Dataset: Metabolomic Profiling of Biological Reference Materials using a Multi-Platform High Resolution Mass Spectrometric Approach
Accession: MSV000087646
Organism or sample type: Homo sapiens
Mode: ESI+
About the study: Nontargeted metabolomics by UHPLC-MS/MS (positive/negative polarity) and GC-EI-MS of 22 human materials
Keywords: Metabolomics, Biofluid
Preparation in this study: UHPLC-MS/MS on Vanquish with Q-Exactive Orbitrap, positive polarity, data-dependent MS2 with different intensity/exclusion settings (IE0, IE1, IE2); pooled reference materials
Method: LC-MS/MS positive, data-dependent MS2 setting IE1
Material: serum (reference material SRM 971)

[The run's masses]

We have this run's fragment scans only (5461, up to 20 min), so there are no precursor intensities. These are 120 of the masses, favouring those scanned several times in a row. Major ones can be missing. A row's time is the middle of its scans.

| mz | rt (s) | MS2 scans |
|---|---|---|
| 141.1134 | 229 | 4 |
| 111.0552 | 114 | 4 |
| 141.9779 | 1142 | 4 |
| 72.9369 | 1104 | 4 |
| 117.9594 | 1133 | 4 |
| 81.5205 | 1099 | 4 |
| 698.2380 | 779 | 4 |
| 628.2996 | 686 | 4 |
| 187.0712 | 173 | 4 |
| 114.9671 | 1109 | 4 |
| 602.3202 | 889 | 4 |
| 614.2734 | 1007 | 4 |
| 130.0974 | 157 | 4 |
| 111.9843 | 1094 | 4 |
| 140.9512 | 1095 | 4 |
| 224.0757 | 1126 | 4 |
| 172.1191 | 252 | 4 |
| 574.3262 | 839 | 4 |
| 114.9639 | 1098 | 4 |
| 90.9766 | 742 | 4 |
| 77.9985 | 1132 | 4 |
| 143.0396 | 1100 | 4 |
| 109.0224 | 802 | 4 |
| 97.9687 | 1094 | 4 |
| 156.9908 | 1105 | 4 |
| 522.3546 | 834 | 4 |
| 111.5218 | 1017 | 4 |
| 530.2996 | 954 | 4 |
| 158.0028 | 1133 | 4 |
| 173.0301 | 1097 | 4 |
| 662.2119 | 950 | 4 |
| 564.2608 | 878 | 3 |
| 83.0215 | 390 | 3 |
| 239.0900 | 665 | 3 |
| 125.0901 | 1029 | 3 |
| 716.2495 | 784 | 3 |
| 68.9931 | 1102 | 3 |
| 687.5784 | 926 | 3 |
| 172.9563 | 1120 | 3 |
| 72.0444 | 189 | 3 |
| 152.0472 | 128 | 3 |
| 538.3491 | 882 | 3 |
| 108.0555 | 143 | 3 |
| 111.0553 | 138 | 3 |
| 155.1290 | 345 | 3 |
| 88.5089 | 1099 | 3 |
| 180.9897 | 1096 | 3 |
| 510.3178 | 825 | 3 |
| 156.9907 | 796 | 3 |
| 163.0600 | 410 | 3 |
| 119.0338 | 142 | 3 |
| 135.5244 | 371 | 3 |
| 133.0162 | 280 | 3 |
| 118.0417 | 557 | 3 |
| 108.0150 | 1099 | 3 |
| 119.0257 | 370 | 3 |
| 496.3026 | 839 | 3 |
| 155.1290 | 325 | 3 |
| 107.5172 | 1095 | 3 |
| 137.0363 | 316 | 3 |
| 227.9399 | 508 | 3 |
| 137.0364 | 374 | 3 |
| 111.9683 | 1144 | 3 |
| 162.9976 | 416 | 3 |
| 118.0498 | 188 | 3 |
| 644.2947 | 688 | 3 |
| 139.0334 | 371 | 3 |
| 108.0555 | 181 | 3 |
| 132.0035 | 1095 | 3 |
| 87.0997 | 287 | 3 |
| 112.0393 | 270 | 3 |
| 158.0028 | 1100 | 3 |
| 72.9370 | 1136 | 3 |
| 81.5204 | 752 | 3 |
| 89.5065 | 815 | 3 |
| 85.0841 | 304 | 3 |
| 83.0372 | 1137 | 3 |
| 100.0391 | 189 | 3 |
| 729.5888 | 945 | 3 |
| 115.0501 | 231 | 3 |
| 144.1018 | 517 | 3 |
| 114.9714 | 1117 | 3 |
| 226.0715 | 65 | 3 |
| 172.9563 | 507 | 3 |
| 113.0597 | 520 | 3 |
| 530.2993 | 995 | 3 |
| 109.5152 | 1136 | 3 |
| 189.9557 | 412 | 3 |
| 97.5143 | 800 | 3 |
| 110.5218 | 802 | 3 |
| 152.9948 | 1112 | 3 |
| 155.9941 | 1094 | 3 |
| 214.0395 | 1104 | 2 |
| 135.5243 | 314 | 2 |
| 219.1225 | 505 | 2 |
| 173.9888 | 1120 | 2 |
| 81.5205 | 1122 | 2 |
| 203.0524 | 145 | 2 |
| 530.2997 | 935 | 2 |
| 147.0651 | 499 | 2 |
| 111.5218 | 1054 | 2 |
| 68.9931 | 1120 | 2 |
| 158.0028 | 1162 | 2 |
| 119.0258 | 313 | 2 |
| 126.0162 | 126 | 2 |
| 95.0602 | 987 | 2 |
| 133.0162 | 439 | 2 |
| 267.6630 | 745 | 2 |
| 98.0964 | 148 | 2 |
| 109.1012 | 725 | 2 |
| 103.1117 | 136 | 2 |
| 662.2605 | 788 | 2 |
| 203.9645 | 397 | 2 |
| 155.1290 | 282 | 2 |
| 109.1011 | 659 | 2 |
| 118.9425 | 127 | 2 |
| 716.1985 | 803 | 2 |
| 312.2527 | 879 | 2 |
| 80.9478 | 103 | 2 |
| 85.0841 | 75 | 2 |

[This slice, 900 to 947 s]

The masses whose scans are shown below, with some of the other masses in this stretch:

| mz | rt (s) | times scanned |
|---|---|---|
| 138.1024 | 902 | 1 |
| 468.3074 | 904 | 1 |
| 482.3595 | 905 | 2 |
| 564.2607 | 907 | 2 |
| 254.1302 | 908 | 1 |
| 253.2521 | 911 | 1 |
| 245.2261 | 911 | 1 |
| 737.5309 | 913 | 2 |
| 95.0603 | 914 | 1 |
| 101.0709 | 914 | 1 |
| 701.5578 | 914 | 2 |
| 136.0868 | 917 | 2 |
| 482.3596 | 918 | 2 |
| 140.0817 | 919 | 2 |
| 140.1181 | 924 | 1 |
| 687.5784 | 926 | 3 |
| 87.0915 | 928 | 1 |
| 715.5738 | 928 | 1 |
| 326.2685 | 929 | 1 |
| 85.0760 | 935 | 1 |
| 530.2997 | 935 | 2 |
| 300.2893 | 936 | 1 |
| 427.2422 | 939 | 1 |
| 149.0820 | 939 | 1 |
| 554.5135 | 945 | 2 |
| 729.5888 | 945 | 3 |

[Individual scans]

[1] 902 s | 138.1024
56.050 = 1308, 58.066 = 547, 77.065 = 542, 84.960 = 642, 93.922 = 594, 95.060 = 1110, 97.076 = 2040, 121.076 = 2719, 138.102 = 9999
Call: Composition C7H12N3+; not identified further. Estimated probability 0.98.

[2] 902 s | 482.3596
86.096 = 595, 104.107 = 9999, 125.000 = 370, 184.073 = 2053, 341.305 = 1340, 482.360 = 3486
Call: Lipid LPC O-16:0 (C24H52NO6P, [M+H]+), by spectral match. The spectrum gives chain length, not branching or attachment site.

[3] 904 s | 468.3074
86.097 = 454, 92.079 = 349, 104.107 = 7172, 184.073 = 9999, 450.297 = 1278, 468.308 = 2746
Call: lysophosphatidylcholine; LPC 14:0; C22H46NO7P; [M+H]+.

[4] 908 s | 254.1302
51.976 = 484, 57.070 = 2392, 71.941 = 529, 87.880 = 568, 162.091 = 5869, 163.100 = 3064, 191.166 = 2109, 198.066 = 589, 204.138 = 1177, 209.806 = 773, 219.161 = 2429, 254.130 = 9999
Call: Assigned product ions: 204.138 C13H18NO+, 162.091 C10H12NO+, 57.070 C4H9+. Likely formula C14H20ClNO ([M+H]+, ion C14H21ClNO+). Estimated probability 0.74.

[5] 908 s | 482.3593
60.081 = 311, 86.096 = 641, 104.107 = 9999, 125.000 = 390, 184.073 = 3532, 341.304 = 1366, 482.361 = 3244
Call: LPC O-16:0, C24H52NO6P, [M+H]+ (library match). The spectrum gives chain length, not branching or attachment site.

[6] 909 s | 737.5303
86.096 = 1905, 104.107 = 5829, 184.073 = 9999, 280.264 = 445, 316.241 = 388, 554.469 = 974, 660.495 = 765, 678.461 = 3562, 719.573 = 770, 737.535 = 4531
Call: Small ions: 104.107 C5H14NO+, 86.096 C5H12N+. Often a marker: 104.107 (choline); isomers are possible.

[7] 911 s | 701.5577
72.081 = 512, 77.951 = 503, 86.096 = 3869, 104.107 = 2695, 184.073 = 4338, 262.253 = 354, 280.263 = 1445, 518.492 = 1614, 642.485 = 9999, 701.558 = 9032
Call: Assigned product ions: 642.485 C36H69NO6P+, 184.073 C5H15NO4P+, 104.107 C5H14NO+, 86.096 C5H12N+. Lipid SM 34:2;O2 (C39H77N2O6P, [M+H]+); chains and positions are not fixed. Estimated probability 0.90.

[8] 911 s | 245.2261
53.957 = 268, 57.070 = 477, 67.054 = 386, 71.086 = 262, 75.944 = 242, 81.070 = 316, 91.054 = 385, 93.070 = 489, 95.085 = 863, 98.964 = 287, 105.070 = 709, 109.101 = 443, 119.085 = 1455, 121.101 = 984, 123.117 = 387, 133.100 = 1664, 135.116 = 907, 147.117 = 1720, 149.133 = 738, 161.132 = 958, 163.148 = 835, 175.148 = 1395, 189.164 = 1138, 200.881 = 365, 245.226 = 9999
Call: Assigned ions: 175.148 C13H19+, 147.117 C11H15+, 133.100 C10H13+, 119.085 C9H11+. Composition C18H29+; not identified further. Estimated probability 1.00.
Candidates for C18H30O [M+H-H2O]+, with the chance of each: octadeca-7,9,12,15-tetraen-6-ol, CCC=CCC=CCC=CC=CC(O)CCCCC, p=0.44 | octadeca-3,6,10,12-tetraen-9-ol, CCC=CCC=CCC(O)C=CC=CCCCCC, p=0.06 | octadeca-4,6,9,12-tetraen-3-ol, CCCCCC=CCC=CCC=CC=CC(O)CC, p=0.04 | not listed, p=0.46

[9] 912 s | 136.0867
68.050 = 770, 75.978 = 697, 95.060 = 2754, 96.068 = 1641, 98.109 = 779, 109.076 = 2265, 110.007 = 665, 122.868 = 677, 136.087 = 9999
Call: Fragment formulas: 109.076 C6H9N2+, 95.060 C5H7N2+. Composition C7H10N3+; not identified further. Estimated probability 1.00.

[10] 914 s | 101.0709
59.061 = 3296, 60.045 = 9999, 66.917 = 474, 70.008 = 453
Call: Composition C4H9N2O+; not identified further. Estimated probability 0.99.

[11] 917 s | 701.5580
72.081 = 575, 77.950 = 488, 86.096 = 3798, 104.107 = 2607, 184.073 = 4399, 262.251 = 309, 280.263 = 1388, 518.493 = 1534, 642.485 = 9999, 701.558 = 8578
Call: Lipid SM 34:2;O2 (C39H77N2O6P, [M+H]+); chains and positions are not fixed. Estimated probability 0.90.

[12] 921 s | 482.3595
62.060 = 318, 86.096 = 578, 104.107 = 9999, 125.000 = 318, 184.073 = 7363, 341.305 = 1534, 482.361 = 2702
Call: Assigned ions: 341.305 C21H41O3+, 184.073 C5H15NO4P+, 104.107 C5H14NO+, 86.096 C5H12N+. Likely the lipid LPC O-16:0 (C24H52NO6P, [M+H]+). Estimated probability 0.81.

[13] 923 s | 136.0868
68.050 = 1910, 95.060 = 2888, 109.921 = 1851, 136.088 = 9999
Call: Assigned ions: 95.060 C5H7N2+, 68.050 C4H6N+. Composition C7H10N3+; not identified further. Estimated probability 1.00.

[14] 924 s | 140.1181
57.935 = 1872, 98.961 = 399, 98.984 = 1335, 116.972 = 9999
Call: Best ion formula, uncertain: C7H14N3+. Another ion of the same compound would help confirm this. Much of the strong signal is not assigned to this ion.

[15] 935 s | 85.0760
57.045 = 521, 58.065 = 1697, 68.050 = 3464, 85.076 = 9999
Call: Composition C4H9N2+; not identified further. Estimated probability 1.00.
Candidates for C4H8N2 [M+H]+, with the chance of each: 4-aminobutanenitrile, N#CCCCN, p=0.23 | 3,4-dihydro-2H-pyrrol-5-amine, NC1=NCCC1, p=0.04 | not listed, p=0.73

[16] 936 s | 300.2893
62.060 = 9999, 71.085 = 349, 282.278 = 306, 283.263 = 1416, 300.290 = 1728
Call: Fragments are those of a N-acylethanolamine. Mass fits NAE 16:0, C18H37NO2, as [M+H]+.

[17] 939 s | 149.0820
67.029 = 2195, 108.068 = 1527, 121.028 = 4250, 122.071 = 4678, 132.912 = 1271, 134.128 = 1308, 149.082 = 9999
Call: Peaks explained: 122.071 C6H8N3+, 67.029 C3H3N2+. Likely formula C7H8N4 ([M+H]+, ion C7H9N4+). Estimated probability 0.96.
Candidates for C7H8N4 [M+H]+, with the chance of each: 4-methylpyrrolo[2,3-d]pyrimidin-4-amine, CC1(N)N=CN=C2N=CC=C21, p=0.10 | 6-methylimidazo[1,5-a]pyrazin-8-amine, Cc1cn2cncc2c(N)n1, p=0.03 | not listed, p=0.87

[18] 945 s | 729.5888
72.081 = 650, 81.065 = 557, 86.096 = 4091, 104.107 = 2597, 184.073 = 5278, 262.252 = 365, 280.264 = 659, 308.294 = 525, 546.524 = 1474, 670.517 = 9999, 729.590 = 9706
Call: Assigned ions: 670.517 C38H73NO6P+, 184.073 C5H15NO4P+. Likely the lipid SM 36:2;O2 (C41H81N2O6P, [M+H]+). Estimated probability 0.89.

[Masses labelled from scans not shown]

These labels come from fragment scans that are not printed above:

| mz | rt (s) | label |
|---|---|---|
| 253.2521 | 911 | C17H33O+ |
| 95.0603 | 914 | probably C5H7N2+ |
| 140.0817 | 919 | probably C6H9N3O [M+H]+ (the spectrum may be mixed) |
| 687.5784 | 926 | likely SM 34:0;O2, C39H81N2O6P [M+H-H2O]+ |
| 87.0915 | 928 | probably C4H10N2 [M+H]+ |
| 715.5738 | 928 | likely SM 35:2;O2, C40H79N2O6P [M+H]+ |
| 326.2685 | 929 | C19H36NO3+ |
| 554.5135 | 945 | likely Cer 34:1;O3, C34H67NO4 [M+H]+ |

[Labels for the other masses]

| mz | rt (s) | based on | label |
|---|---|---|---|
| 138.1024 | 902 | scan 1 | C7H12N3+ |
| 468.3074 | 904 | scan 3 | LPC 14:0, C22H46NO7P [M+H]+ |
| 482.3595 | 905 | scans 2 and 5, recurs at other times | putatively LPC O-16:0, C24H52NO6P [M+H]+ (perhaps background, or a peak's tail) |
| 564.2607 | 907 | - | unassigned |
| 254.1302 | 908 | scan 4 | probably C14H20ClNO [M+H]+ |
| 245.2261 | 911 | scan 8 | C18H29+ |
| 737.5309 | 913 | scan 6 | unassigned |
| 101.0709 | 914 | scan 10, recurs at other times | C4H9N2O+ (perhaps background, or a peak's tail) |
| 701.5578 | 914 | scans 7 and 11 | SM 34:2;O2, C39H77N2O6P [M+H]+ |
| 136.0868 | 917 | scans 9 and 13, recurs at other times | C7H10N3+ (perhaps background, or a peak's tail) |
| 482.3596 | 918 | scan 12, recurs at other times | likely LPC O-16:0, C24H52NO6P [M+H]+ (perhaps background, or a peak's tail) |
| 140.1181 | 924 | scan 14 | tentatively C7H14N3+ (the spectrum may be mixed) |
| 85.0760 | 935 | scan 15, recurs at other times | C4H9N2+ (perhaps background, or a peak's tail) |
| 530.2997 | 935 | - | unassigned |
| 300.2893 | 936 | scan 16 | NAE 16:0, C18H37NO2 [M+H]+ |
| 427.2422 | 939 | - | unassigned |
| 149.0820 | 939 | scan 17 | probably C7H8N4 [M+H]+ |
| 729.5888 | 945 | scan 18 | likely SM 36:2;O2, C41H81N2O6P [M+H]+ |